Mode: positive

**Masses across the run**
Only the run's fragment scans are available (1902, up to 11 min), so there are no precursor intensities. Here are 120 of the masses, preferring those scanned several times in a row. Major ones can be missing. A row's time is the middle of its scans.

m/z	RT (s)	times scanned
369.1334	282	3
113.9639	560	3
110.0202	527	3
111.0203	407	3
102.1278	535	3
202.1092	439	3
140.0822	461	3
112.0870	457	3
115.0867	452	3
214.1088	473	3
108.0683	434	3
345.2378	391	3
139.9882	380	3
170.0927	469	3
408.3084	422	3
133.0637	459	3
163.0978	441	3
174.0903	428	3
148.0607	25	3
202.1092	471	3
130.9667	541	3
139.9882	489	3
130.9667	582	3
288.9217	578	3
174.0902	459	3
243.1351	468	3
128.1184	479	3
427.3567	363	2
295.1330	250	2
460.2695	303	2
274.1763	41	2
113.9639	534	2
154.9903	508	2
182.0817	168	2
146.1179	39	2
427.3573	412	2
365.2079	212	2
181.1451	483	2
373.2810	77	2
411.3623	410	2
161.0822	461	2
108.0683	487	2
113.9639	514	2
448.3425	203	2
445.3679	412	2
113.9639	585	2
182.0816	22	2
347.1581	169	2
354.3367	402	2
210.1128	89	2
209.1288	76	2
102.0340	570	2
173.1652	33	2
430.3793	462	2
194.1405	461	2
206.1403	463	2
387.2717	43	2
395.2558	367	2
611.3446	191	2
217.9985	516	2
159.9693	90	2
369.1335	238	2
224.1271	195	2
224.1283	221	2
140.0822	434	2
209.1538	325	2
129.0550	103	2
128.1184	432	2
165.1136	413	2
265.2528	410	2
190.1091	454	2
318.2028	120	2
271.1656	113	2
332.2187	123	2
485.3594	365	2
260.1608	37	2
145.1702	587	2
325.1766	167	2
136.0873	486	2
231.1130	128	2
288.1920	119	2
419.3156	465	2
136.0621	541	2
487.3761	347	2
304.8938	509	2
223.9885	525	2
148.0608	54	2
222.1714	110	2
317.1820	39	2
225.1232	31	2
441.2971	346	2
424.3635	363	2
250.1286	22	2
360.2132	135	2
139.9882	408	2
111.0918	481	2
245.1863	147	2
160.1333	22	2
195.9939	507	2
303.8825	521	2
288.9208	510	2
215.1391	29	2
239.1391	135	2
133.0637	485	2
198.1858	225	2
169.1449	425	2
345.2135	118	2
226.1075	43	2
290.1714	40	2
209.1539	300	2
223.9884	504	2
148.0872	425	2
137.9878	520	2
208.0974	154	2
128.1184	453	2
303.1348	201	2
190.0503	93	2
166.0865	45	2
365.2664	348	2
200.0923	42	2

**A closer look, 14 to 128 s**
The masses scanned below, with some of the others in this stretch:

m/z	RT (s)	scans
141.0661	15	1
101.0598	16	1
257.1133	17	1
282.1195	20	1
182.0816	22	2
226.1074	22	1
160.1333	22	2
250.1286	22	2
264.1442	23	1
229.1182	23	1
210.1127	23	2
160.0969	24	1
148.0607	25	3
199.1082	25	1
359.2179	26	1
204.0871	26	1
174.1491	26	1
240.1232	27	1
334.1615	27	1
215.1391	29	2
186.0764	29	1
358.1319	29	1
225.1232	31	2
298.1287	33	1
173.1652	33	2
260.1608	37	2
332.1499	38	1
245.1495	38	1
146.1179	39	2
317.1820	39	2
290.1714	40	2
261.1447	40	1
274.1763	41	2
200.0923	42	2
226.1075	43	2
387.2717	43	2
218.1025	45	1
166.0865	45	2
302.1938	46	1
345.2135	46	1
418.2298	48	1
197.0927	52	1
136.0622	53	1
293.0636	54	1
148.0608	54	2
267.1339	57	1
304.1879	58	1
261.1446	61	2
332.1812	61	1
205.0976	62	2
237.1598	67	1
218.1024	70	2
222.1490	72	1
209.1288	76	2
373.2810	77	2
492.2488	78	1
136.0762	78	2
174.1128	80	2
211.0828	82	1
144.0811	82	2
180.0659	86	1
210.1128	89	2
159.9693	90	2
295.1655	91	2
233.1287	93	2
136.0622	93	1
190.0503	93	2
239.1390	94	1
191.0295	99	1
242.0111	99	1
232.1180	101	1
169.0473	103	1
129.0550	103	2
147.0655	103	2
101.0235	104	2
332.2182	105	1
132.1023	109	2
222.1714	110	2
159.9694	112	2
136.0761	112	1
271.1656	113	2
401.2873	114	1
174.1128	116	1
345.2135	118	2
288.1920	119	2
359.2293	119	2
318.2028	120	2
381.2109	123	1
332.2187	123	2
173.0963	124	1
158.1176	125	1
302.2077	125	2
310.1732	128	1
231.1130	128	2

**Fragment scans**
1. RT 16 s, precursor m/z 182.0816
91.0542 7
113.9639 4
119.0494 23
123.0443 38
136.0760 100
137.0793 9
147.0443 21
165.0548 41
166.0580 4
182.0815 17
Tyrosine, C9H11NO3, [M+H]+, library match (level 2). SMILES NC(Cc1ccc(O)cc1)C(=O)O.
Peak assignments:
- 182.0815 = C9H12NO3+ precursor
- 165.0548 = C9H9O3+ (loss of NH3)
- 147.0443 = C9H7O2+ (loss of H2O + NH3)
- 136.0760 = C8H10NO+ (loss of CH2O2)
- 123.0443 = C7H7O2+ (loss of C2H5NO)
- 119.0494 = C8H7O+ (loss of CH5NO2)
- 91.0542 = C7H7+ (loss of C2H5NO3)

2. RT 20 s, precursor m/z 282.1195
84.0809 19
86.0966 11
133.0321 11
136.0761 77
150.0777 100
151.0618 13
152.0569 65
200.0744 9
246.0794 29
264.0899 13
Tentative composition C11H16N5O4+.
Peak assignments:
- 152.0569 = C5H6N5O+ (loss of C6H10O3)
- 151.0618 = C6H7N4O+ (loss of C5H9NO3)
- 150.0777 = C6H8N5+ (loss of C5H8O4)
- 136.0761 = C8H10NO+ (loss of C3H6N4O3)
- 86.0966 = C5H12N+ (loss of C6H4N4O4)
- 84.0809 = C5H10N+ (loss of C6H6N4O4)

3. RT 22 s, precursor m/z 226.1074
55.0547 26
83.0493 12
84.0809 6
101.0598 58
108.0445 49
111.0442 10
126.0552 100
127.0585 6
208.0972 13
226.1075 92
C11H16NO4+; most likely C11H15NO4 as [M+H]+. No structure assigned.
Peak assignments:
- 226.1075 = C11H16NO4+ precursor
- 208.0972 = C11H14NO3+ (loss of H2O)
- 126.0552 = C6H8NO2+ (loss of C5H8O2)
- 111.0442 = C6H7O2+ (loss of C5H9NO2)
- 108.0445 = C6H6NO+ (loss of C5H10O3)
- 101.0598 = C5H9O2+ (loss of C6H7NO2)
- 84.0809 = C5H10N+ (loss of C6H6O4)
- 83.0493 = C5H7O+ (loss of C6H9NO3)
- 55.0547 = C4H7+ (loss of C7H9NO4)

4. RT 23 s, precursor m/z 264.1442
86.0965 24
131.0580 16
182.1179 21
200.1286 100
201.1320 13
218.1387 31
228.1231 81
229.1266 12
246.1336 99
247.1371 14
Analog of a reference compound (CC(C)CC(NC(C=O)C(O)C(O)C(O)CO)C(=O)O); mass difference -30.0106, -CH2O. Ion C11H22NO6+, neutral C11H21NO6. The link is tentative.
Peak assignments:
- 246.1336 = C11H20NO5+ (loss of H2O)
- 228.1231 = C11H18NO4+ (loss of 2 H2O)
- 218.1387 = C10H20NO4+ (loss of CH2O2)
- 200.1286 = C10H18NO3+ (loss of CH2O2 + H2O)
- 182.1179 = C10H16NO2+
- 86.0965 = C5H12N+ (loss of C6H10O6)

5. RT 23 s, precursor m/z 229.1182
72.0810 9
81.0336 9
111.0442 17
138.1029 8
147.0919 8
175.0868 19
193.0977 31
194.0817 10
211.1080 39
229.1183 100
C10H17N2O4+; most likely C10H16N2O4 as [M+H]+. No structure assigned.
Peak assignments:
- 229.1183 = C10H17N2O4+ precursor
- 211.1080 = C10H15N2O3+ (loss of H2O)
- 194.0817 = C10H12NO3+ (loss of H2O + NH3)
- 193.0977 = C10H13N2O2+ (loss of 2 H2O)
- 175.0868 = C10H11N2O+ (loss of 3 H2O)
- 147.0919 = C9H11N2+
- 111.0442 = C6H7O2+ (loss of C4H10N2O2)
- 81.0336 = C5H5O+ (loss of C5H12N2O3)
- 72.0810 = C4H10N+ (loss of C6H7NO4)

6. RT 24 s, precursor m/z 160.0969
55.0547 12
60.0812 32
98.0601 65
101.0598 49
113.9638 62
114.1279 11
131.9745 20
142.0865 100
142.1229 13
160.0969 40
C7H14NO3+; most likely C7H13NO3 as [M+H]+. No structure assigned.
Peak assignments:
- 160.0969 = C7H14NO3+ precursor
- 142.0865 = C7H12NO2+ (loss of H2O)
- 101.0598 = C5H9O2+ (loss of C2H5NO)
- 98.0601 = C5H8NO+ (loss of C2H6O2)
- 60.0812 = C3H10N+ (loss of C4H4O3)
- 55.0547 = C4H7+ (loss of C3H7NO3)
Ranked candidates for C7H13NO3 [M+H]+:
- 1-(2,3-dihydroxypropyl)pyrrolidin-2-one, O=C1CCCN1CC(O)CO (in silico), p=12%
- something else, p=88%

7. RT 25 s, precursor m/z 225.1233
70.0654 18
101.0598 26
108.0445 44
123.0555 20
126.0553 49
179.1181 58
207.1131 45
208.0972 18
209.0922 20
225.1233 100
C11H17N2O3+; most likely C11H16N2O3 as [M+H]+. No structure assigned.
Peak assignments:
- 225.1233 = C11H17N2O3+ precursor
- 209.0922 = C10H13N2O3+ (loss of CH4)
- 208.0972 = C11H14NO3+ (loss of NH3)
- 207.1131 = C11H15N2O2+ (loss of H2O)
- 179.1181 = C10H15N2O+ (loss of CH2O2)
- 126.0553 = C6H8NO2+ (loss of C5H9NO)
- 123.0555 = C6H7N2O+ (loss of C5H10O2)
- 108.0445 = C6H6NO+ (loss of C5H11NO2)
- 101.0598 = C5H9O2+ (loss of C6H8N2O)
- 70.0654 = C4H8N+ (loss of C7H9NO3)

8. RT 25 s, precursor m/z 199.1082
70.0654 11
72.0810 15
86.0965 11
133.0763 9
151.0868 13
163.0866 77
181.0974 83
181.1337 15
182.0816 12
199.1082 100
Appears at about the same time as scan 1, and together they fit one molecule, C9H11NO3, as [M+H]+ there and [M+NH4]+ here. That would make the ion C9H15N2O3+.
Peak assignments:
- 199.1082 = C9H15N2O3+ precursor
- 182.0816 = C9H12NO3+ (loss of NH3)
- 181.0974 = C9H13N2O2+ (loss of H2O)
- 163.0866 = C9H11N2O+ (loss of 2 H2O)
- 151.0868 = C8H11N2O+ (loss of CH4O2)
- 133.0763 = C8H9N2+
- 86.0965 = C5H12N+ (loss of C4H3NO3)
- 72.0810 = C4H10N+ (loss of C5H5NO3)
- 70.0654 = C4H8N+ (loss of C5H7NO3)
Ranked candidates for C9H14N2O3 [M+H]+:
- 2-Methyl-3-(2',3',4'-trihydroxybutyl)pyrazine, Cc1nccnc1CC(O)C(O)CO, p=8%
- 4-(6-methylpyrazin-2-yl)butane-1,2,3-triol, Cc1cncc(CC(O)C(O)CO)n1, p=4%
- something else, p=88%

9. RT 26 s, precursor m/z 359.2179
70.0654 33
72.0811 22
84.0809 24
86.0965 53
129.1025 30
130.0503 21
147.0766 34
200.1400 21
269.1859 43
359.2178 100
Fragments with one fitting formula: 147.0766 C5H11N2O3+, 130.0503 C5H8NO3+, 129.1025 C6H13N2O+, 86.0965 C5H12N+, 84.0809 C5H10N+, 72.0811 C4H10N+, 70.0654 C4H8N+. Often a marker: 86.0965 (leucine or isoleucine immonium), 84.0809 (lysine or pipecolate immonium), 70.0654 (proline immonium); isomers are possible. Formula candidates: C17H31N2O6+ 0.31.

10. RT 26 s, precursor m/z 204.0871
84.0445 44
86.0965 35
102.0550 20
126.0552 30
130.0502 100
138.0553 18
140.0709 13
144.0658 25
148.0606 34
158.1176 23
The ion is C8H14NO5+.
Peak assignments:
- 148.0606 = C5H10NO4+ (loss of C3H4O)
- 144.0658 = C6H10NO3+ (loss of C2H4O2)
- 140.0709 = C7H10NO2+ (loss of CH2O2 + H2O)
- 138.0553 = C7H8NO2+
- 130.0502 = C5H8NO3+ (loss of C3H6O2)
- 126.0552 = C6H8NO2+ (loss of C2H6O3)
- 102.0550 = C4H8NO2+ (loss of C4H6O3)
- 86.0965 = C5H12N+ (loss of C3H2O5)
- 84.0445 = C4H6NO+ (loss of C4H8O4)

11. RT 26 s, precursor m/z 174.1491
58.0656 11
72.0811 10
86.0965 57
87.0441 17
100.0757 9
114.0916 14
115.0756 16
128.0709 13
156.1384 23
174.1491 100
The ion is C9H20NO2+.
Peak assignments:
- 174.1491 = C9H20NO2+ precursor
- 156.1384 = C9H18NO+ (loss of H2O)
- 115.0756 = C6H11O2+ (loss of C3H9N)
- 114.0916 = C6H12NO+ (loss of C3H8O)
- 100.0757 = C5H10NO+ (loss of C4H10O)
- 87.0441 = C4H7O2+ (loss of C5H13N)
- 86.0965 = C5H12N+ (loss of C4H8O2)
- 72.0811 = C4H10N+ (loss of C5H10O2)
- 58.0656 = C3H8N+ (loss of C6H12O2)

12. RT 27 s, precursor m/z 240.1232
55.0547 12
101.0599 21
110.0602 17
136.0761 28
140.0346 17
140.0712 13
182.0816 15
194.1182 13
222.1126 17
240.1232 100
C12H18NO4+; most likely C12H17NO4 as [M+H]+. No structure assigned.
Peak assignments:
- 240.1232 = C12H18NO4+ precursor
- 222.1126 = C12H16NO3+ (loss of H2O)
- 194.1182 = C11H16NO2+ (loss of CH2O2)
- 182.0816 = C9H12NO3+ (loss of C3H6O)
- 140.0712 = C7H10NO2+ (loss of C5H8O2)
- 140.0346 = C6H6NO3+ (loss of C6H12O)
- 136.0761 = C8H10NO+ (loss of C4H8O3)
- 110.0602 = C6H8NO+ (loss of C6H10O3)
- 101.0599 = C5H9O2+ (loss of C7H9NO2)
- 55.0547 = C4H7+ (loss of C8H11NO4)
Ranked candidates for C12H17NO4 [M+H]+:
- CC(CO)NC(Cc1ccc(O)cc1)C(=O)O, p=18%
- something else, p=82%

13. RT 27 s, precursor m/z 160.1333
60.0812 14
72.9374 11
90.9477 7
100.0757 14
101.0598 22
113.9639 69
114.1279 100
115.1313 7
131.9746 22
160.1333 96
The ion is C8H18NO2+.
Peak assignments:
- 160.1333 = C8H18NO2+ precursor
- 114.1279 = C7H16N+ (loss of CH2O2)
- 101.0598 = C5H9O2+ (loss of C3H9N)
- 100.0757 = C5H10NO+ (loss of C3H8O)
- 60.0812 = C3H10N+ (loss of C5H8O2)

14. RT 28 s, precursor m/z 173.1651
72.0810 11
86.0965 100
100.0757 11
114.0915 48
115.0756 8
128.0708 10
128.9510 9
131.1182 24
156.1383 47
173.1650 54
C9H21N2O+; most likely C9H20N2O as [M+H]+. No structure assigned.
Peak assignments:
- 173.1650 = C9H21N2O+ precursor
- 156.1383 = C9H18NO+ (loss of NH3)
- 131.1182 = C6H15N2O+ (loss of C3H6)
- 114.0915 = C6H12NO+ (loss of C3H9N)
- 100.0757 = C5H10NO+ (loss of C4H11N)
- 86.0965 = C5H12N+ (loss of C4H9NO)
- 72.0810 = C4H10N+ (loss of C5H11NO)

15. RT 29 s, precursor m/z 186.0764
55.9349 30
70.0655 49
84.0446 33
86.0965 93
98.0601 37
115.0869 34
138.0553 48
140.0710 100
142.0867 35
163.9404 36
The ion is C8H12NO4+.
Peak assignments:
- 142.0867 = C7H12NO2+ (loss of CO2)
- 140.0710 = C7H10NO2+ (loss of CH2O2)
- 138.0553 = C7H8NO2+ (loss of CH4O2)
- 98.0601 = C5H8NO+ (loss of C3H4O3)
- 86.0965 = C5H12N+ (loss of C3O4)
- 84.0446 = C4H6NO+ (loss of C4H6O3)
- 70.0655 = C4H8N+ (loss of C4H4O4)

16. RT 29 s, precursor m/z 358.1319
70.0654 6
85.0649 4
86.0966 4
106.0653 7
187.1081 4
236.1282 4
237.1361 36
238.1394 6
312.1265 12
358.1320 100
Mass differences fit CH2O2 to 312.1265. Fragments with one fitting formula: 106.0653 C7H8N+, 86.0966 C5H12N+, 85.0649 C5H9O+, 70.0654 C4H8N+. Often a marker: 70.0654 (proline immonium); isomers are possible. Formula candidates: C18H21N3O3P+ 0.13.

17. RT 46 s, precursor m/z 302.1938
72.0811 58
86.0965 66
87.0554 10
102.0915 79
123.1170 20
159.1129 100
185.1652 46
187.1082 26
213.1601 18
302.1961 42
Tentative composition C15H28NO5+.
Peak assignments:
- 302.1961 = C15H28NO5+ precursor
- 123.1170 = C9H15+ (loss of C6H13NO5)
- 102.0915 = C5H12NO+
- 86.0965 = C5H12N+
- 72.0811 = C4H10N+

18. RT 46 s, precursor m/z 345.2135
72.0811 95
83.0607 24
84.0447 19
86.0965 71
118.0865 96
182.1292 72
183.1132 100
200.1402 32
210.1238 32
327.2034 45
Tentatively Gln-Val-Val, CC(C)C(NC(=O)C(NC(=O)C(N)CCC(N)=O)C(C)C)C(=O)O or a related isomer (C15H28N4O5, [M+H]+).
Peak assignments:
- 327.2034 = C15H27N4O4+ (loss of H2O)
- 210.1238 = C10H16N3O2+ (loss of C5H13NO3)
- 200.1402 = C9H18N3O2+ (loss of C6H11NO3)
- 183.1132 = C9H15N2O2+ (loss of C6H14N2O3)
- 182.1292 = C9H16N3O+ (loss of C6H13NO4)
- 118.0865 = C5H12NO2+
- 86.0965 = C5H12N+
- 84.0447 = C4H6NO+
- 83.0607 = C4H7N2+
- 72.0811 = C4H10N+
Ranked candidates for C15H28N4O5 [M+H]+:
- Gln-Val-Val, CC(C)C(NC(=O)C(NC(=O)C(N)CCC(N)=O)C(C)C)C(=O)O, p=39%
- something else, p=61%

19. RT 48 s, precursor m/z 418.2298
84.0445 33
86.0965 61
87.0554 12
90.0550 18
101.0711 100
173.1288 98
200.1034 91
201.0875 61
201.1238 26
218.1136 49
C17H32N5O7+; most likely C17H31N5O7 as [M+H]+. No structure assigned.
Peak assignments:
- 218.1136 = C8H16N3O4+
- 201.1238 = C9H17N2O3+
- 201.0875 = C8H13N2O4+
- 200.1034 = C8H14N3O3+
- 173.1288 = C8H17N2O2+
- 101.0711 = C4H9N2O+
- 90.0550 = C3H8NO2+
- 87.0554 = C3H7N2O+
- 86.0965 = C5H12N+
- 84.0445 = C4H6NO+

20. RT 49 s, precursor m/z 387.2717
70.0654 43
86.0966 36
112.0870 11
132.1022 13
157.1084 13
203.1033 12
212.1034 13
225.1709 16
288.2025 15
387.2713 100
C17H35N6O4+; most likely C17H34N6O4 as [M+H]+. No structure assigned.
Peak assignments:
- 387.2713 = C17H35N6O4+ precursor
- 288.2025 = C12H26N5O3+ (loss of C5H9NO)
- 225.1709 = C11H21N4O+ (loss of C6H14N2O3)
- 212.1034 = C9H14N3O3+ (loss of C8H21N3O)
- 157.1084 = C6H13N4O+
- 132.1022 = C6H14NO2+
- 112.0870 = C5H10N3+
- 86.0966 = C5H12N+
- 70.0654 = C4H8N+

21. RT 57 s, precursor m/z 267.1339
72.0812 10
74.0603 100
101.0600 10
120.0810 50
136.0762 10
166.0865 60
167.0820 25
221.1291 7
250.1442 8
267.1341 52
Formula C13H18N2O4, ion [M+H]+. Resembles H-Thr-Phe-OH (CC(O)C(N)C(=O)NC(Cc1ccccc1)C(=O)O) but not peak for peak; possibly an isomer.
Peak assignments:
- 267.1341 = C13H19N2O4+ precursor
- 221.1291 = C12H17N2O2+ (loss of CH2O2)
- 166.0865 = C9H12NO2+ (loss of C4H7NO2)
- 136.0762 = C8H10NO+ (loss of C5H9NO3)
- 120.0810 = C8H10N+ (loss of C5H9NO4)
- 74.0603 = C3H8NO+ (loss of C10H11NO3)
- 72.0812 = C4H10N+ (loss of C9H9NO4)

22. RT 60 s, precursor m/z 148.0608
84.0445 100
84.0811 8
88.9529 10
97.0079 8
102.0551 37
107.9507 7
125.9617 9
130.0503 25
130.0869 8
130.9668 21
glutamic acid, NC(CCC(=O)O)C(=O)O; C5H9NO4, [M+H]+. No standard was run.
Peak assignments:
- 130.0503 = C5H8NO3+ (loss of H2O)
- 102.0551 = C4H8NO2+ (loss of CH2O2)
- 84.0445 = C4H6NO+ (loss of CH2O2 + H2O)
Ranked candidates for C5H9NO4 [M+H]+:
- glutamic acid, NC(CCC(=O)O)C(=O)O, p=95%
- something else, p=5%

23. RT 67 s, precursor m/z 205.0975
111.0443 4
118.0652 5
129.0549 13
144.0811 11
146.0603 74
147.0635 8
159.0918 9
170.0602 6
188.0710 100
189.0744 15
Level 2: Tryptophan | C11H12N2O2 | [M+H]+ | NC(Cc1c[nH]c2ccccc12)C(=O)O The isomer O=C(O)CNCc1c[nH]c2ccccc12 fits about as well.
Peak assignments:
- 188.0710 = C11H10NO2+ (loss of NH3)
- 170.0602 = C11H8NO+ (loss of H2O + NH3)
- 159.0918 = C10H11N2+ (loss of CH2O2)
- 146.0603 = C9H8NO+ (loss of C2H5NO)
- 144.0811 = C10H10N+ (loss of CH3NO2)
- 118.0652 = C8H8N+ (loss of C3H5NO2)

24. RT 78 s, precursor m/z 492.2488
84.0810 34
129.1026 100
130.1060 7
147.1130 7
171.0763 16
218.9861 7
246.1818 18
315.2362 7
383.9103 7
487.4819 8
Fragments with one fitting formula: 171.0763 C7H11N2O3+, 147.1130 C6H15N2O2+, 129.1026 C6H13N2O+, 84.0810 C5H10N+. Often a marker: 84.0810 (lysine or pipecolate immonium); isomers are possible.

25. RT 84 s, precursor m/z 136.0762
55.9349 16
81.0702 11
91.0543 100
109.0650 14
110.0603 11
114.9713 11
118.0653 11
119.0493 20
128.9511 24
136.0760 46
The ion is C8H10NO+. May be an in-source fragment.
Peak assignments:
- 136.0760 = C8H10NO+ precursor
- 119.0493 = C8H7O+ (loss of NH3)
- 118.0653 = C8H8N+ (loss of H2O)
- 110.0603 = C6H8NO+ (loss of C2H2)
- 109.0650 = C7H9O+ (loss of HCN)
- 91.0543 = C7H7+ (loss of CH3NO)
- 81.0702 = C6H9+ (loss of C2HNO)

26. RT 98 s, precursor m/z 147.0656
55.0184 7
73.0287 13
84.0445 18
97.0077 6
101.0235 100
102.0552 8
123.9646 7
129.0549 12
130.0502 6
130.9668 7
[M+H]+ of C6H10O4, probably 4-Ethoxy-4-oxobutanoic acid, CCOC(=O)CCC(=O)O.
Peak assignments:
- 129.0549 = C6H9O3+ (loss of H2O)
- 101.0235 = C4H5O3+ (loss of C2H6O)
- 73.0287 = C3H5O2+ (loss of C3H6O2)
- 55.0184 = C3H3O+ (loss of C3H8O3)
Ranked candidates for C6H10O4 [M+H]+:
- 4-Ethoxy-4-oxobutanoic acid, CCOC(=O)CCC(=O)O, p=72%
- something else, p=28%

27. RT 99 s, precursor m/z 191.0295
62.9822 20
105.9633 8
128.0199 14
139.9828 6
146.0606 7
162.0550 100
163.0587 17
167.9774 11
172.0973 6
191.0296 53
Appears at about the same time as scan 26, and together they fit one molecule, C6H10O4, as [M+H]+ there and [M+2Na-H]+ here. From this scan alone: Unassigned.

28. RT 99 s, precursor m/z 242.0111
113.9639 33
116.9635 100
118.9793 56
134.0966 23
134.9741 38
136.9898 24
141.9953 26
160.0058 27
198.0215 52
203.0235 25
Likely inorganic or metal-containing ion.

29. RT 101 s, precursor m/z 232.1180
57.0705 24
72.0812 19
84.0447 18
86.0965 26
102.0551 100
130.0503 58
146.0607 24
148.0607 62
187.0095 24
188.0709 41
C10H18NO5+; most likely C10H17NO5 as [M+H]+. No structure assigned.
Peak assignments:
- 148.0607 = C5H10NO4+ (loss of C5H8O)
- 146.0607 = C9H8NO+
- 130.0503 = C5H8NO3+ (loss of C5H10O2)
- 102.0551 = C4H8NO2+ (loss of C6H10O3)
- 86.0965 = C5H12N+ (loss of C5H6O5)
- 84.0447 = C4H6NO+ (loss of C6H12O4)
- 72.0812 = C4H10N+ (loss of C6H8O5)
- 57.0705 = C4H9+ (loss of C6H9NO5)
Ranked candidates for C10H17NO5 [M+H]+:
- CC(C)CC(=O)NC(CCC(=O)O)C(=O)O, p=15%
- 2-(2-methylbutanoylamino)pentanedioic acid, CCC(C)C(=O)NC(CCC(=O)O)C(=O)O, p=4%
- something else, p=81%

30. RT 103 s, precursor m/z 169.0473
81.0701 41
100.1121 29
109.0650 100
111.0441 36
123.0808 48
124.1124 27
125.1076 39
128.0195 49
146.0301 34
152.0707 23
Elutes with scan 26, and the two masses fit one molecule, C6H10O4, as [M+H]+ there and [M+Na]+ here. Without that clue: No confident match or formula.

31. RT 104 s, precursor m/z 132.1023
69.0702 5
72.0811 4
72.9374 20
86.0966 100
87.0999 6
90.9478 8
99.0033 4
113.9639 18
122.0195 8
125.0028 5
C6H14NO2+; most likely C6H13NO2 as [M+H]+. No structure assigned.
Peak assignments:
- 86.0966 = C5H12N+ (loss of CH2O2)
- 69.0702 = C5H9+ (loss of CH5NO2)
Ranked candidates for C6H13NO2 [M+H]+:
- Leucine, CC(C)CC(N)C(=O)O, p=29%
- Isoleucine, CCC(C)C(N)C(=O)O, p=12%
- Norleucine, CCCCC(N)C(=O)O, p=5%
- something else, p=54%

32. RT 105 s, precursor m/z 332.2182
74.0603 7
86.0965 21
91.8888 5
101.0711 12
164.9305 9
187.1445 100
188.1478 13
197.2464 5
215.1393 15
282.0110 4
C15H30N3O5+; most likely C15H29N3O5 as [M+H]+. No structure assigned.
Peak assignments:
- 215.1393 = C10H19N2O3+ (loss of C5H11NO2)
- 187.1445 = C9H19N2O2+ (loss of C6H11NO3)
- 101.0711 = C4H9N2O+
- 86.0965 = C5H12N+
- 74.0603 = C3H8NO+
Ranked candidates for C15H29N3O5 [M+H]+:
- Thr-Leu-Val, CC(C)CC(NC(=O)C(N)C(C)O)C(=O)NC(C(=O)O)C(C)C, p=16%
- Thr-Ile-Val, CCC(C)C(NC(=O)C(N)C(C)O)C(=O)NC(C(=O)O)C(C)C, p=11%
- something else, p=73%

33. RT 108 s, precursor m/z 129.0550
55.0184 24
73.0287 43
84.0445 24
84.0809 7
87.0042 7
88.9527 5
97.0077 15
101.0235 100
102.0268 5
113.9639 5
Comes out with scan 26, and the two masses fit one molecule, C6H10O4, as [M+H]+ there and [M+H-H2O]+ here. That would make the ion C6H9O3+.
Peak assignments:
- 101.0235 = C4H5O3+ (loss of C2H4)
- 73.0287 = C3H5O2+ (loss of C3H4O)
- 55.0184 = C3H3O+ (loss of C3H6O2)

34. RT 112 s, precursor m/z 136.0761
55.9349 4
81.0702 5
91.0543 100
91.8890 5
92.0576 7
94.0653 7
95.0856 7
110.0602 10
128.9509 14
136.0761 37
The ion is C8H10NO+.
Peak assignments:
- 136.0761 = C8H10NO+ precursor
- 110.0602 = C6H8NO+ (loss of C2H2)
- 94.0653 = C6H8N+ (loss of C2H2O)
- 91.0543 = C7H7+ (loss of CH3NO)
- 81.0702 = C6H9+ (loss of C2HNO)

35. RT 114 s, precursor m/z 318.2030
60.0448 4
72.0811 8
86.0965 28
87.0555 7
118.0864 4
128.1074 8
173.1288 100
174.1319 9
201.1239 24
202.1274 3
C14H28N3O5+; most likely C14H27N3O5 as [M+H]+. No structure assigned.
Peak assignments:
- 201.1239 = C9H17N2O3+ (loss of C5H11NO2)
- 173.1288 = C8H17N2O2+ (loss of C6H11NO3)
- 128.1074 = C7H14NO+ (loss of C7H14N2O4)
- 118.0864 = C5H12NO2+
- 87.0555 = C3H7N2O+
- 86.0965 = C5H12N+
- 72.0811 = C4H10N+
Ranked candidates for C14H27N3O5 [M+H]+:
- Ser-Ile-Val, CCC(C)C(NC(=O)C(N)CO)C(=O)NC(C(=O)O)C(C)C, p=35%
- Ser-Leu-Val, CC(C)CC(NC(=O)C(N)CO)C(=O)NC(C(=O)O)C(C)C, p=11%
- something else, p=54%

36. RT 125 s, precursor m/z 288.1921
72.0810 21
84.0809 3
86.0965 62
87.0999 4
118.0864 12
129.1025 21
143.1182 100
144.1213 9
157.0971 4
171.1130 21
C13H26N3O4+; most likely C13H25N3O4 as [M+H]+. No structure assigned.
Peak assignments:
- 171.1130 = C8H15N2O2+ (loss of C5H11NO2)
- 157.0971 = C7H13N2O2+ (loss of C6H13NO2)
- 143.1182 = C7H15N2O+ (loss of C6H11NO3)
- 129.1025 = C6H13N2O+ (loss of C7H13NO3)
- 118.0864 = C5H12NO2+ (loss of C8H14N2O2)
- 86.0965 = C5H12N+
- 72.0810 = C4H10N+
Ranked candidates for C13H25N3O4 [M+H]+:
- Gly-Ile-Val, CCC(C)C(NC(=O)CN)C(=O)NC(C(=O)O)C(C)C, p=23%
- Gly-Leu-Val, CC(C)CC(NC(=O)CN)C(=O)NC(C(=O)O)C(C)C, p=7%
- something else, p=70%

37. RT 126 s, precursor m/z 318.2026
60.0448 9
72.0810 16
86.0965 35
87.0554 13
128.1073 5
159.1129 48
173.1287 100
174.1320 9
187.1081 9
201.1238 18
C14H28N3O5+; most likely C14H27N3O5 as [M+H]+. No structure assigned.
Peak assignments:
- 201.1238 = C9H17N2O3+ (loss of C5H11NO2)
- 187.1081 = C8H15N2O3+ (loss of C6H13NO2)
- 173.1287 = C8H17N2O2+ (loss of C6H11NO3)
- 159.1129 = C7H15N2O2+ (loss of C7H13NO3)
- 128.1073 = C7H14NO+ (loss of C7H14N2O4)
- 87.0554 = C3H7N2O+
- 86.0965 = C5H12N+
- 72.0810 = C4H10N+
- 60.0448 = C2H6NO+
Ranked candidates for C14H27N3O5 [M+H]+:
- Ser-Val-Ile, CCC(C)C(NC(=O)C(NC(=O)C(N)CO)C(C)C)C(=O)O, p=20%
- Ser-Val-Leu, CC(C)CC(NC(=O)C(NC(=O)C(N)CO)C(C)C)C(=O)O, p=15%
- Ser-Leu-Val, CC(C)CC(NC(=O)C(N)CO)C(=O)NC(C(=O)O)C(C)C, p=7%
- something else, p=58%

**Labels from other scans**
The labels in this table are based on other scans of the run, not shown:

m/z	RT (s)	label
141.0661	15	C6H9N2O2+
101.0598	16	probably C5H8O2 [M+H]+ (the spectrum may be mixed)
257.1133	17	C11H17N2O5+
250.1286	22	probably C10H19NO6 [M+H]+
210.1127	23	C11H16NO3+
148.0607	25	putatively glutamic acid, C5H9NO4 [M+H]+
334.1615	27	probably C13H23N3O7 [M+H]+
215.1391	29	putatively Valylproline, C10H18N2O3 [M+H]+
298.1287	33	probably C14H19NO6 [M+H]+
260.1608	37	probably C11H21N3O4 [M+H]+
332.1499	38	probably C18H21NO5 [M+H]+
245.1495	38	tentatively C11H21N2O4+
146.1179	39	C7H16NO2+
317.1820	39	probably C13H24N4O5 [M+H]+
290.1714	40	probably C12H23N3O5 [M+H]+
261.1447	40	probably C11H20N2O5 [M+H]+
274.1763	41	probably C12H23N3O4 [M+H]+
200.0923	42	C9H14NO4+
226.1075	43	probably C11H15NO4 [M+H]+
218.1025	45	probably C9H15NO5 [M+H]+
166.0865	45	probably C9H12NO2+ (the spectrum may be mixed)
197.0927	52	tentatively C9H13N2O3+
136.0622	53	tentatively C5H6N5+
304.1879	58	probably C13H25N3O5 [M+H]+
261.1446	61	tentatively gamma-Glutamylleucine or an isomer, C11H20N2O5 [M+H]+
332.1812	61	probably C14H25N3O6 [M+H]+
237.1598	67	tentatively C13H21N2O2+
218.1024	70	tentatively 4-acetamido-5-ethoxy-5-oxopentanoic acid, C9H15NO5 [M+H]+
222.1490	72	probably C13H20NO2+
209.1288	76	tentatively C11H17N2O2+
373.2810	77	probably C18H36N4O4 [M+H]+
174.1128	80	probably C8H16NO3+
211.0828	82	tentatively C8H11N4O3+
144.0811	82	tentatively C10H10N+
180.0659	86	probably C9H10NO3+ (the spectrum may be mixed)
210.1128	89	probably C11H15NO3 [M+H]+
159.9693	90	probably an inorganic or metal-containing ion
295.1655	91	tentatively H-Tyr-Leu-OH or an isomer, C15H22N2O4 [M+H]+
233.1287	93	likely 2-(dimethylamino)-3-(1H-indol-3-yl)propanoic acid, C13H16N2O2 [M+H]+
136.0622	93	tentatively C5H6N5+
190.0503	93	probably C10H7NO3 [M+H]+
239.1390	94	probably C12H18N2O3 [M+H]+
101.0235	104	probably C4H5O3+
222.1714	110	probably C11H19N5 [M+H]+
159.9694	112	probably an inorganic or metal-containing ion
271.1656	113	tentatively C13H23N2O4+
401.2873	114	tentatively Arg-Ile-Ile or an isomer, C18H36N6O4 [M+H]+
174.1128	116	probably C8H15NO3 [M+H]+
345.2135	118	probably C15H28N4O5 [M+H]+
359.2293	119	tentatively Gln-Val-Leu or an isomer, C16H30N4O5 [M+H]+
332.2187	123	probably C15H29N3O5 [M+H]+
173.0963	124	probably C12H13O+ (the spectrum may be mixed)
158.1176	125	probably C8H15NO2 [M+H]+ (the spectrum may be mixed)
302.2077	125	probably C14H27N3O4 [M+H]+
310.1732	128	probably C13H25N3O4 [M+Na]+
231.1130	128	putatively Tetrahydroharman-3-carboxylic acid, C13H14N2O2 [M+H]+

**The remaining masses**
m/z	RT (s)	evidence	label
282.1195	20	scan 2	tentatively C11H16N5O4+
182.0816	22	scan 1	putatively Tyrosine, C9H11NO3 [M+H]+
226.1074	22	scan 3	probably C11H15NO4 [M+H]+
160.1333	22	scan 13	C8H18NO2+
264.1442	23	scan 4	C11H22NO6+
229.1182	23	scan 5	probably C10H16N2O4 [M+H]+
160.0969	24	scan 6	probably C7H13NO3 [M+H]+
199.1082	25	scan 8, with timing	probably [M+NH4]+ of the molecule that gives 182.0816 (putatively Tyrosine)
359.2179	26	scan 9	unassigned
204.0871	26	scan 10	C8H14NO5+
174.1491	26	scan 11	C9H20NO2+
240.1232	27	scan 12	probably C12H17NO4 [M+H]+
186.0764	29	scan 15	C8H12NO4+
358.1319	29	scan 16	unassigned
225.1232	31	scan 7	probably C11H16N2O3 [M+H]+
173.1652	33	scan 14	probably C9H20N2O [M+H]+
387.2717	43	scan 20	probably C17H34N6O4 [M+H]+
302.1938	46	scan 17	tentatively C15H28NO5+
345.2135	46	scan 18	tentatively Gln-Val-Val or an isomer, C15H28N4O5 [M+H]+
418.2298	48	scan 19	probably C17H31N5O7 [M+H]+
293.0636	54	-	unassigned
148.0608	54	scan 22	glutamic acid, C5H9NO4 [M+H]+
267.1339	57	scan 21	tentatively H-Thr-Phe-OH or an isomer, C13H18N2O4 [M+H]+
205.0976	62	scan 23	putatively Tryptophan or an isomer, C11H12N2O2 [M+H]+
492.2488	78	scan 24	unassigned
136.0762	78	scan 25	C8H10NO+
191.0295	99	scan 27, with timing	probably [M+2Na-H]+ of the molecule that gives 147.0655 (likely 4-Ethoxy-4-oxobutanoic acid)
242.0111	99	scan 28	probably an inorganic or metal-containing ion
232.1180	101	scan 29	probably C10H17NO5 [M+H]+
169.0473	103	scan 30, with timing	probably [M+Na]+ of the molecule that gives 147.0655 (likely 4-Ethoxy-4-oxobutanoic acid)
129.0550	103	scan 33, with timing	probably [M+H-H2O]+ of the molecule that gives 147.0655 (likely 4-Ethoxy-4-oxobutanoic acid)
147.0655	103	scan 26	likely 4-Ethoxy-4-oxobutanoic acid, C6H10O4 [M+H]+
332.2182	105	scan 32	probably C15H29N3O5 [M+H]+
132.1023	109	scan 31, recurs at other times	probably C6H13NO2 [M+H]+ (perhaps background, or a peak's tail)
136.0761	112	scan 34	C8H10NO+
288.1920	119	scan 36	probably C13H25N3O4 [M+H]+
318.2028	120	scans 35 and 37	probably C14H27N3O5 [M+H]+
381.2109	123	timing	probably [M+Na]+ of the molecule that gives 359.2293 (tentatively Gln-Val-Leu or an isomer)

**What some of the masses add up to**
- At 22 s, 2 masses probably come from one molecule, putatively Tyrosine (C9H11NO3): 182.0816 [M+H]+ and 199.1082 [M+NH4]+.
- At 103 s, 4 masses probably come from one molecule, likely 4-Ethoxy-4-oxobutanoic acid (C6H10O4): 147.0655 [M+H]+, 169.0473 [M+Na]+, 129.0550 [M+H-H2O]+ and 191.0295 [M+2Na-H]+.
- At 119 s, 2 masses probably come from one molecule, tentatively Gln-Val-Leu or an isomer (C16H30N4O5): 359.2293 [M+H]+ and 381.2109 [M+Na]+.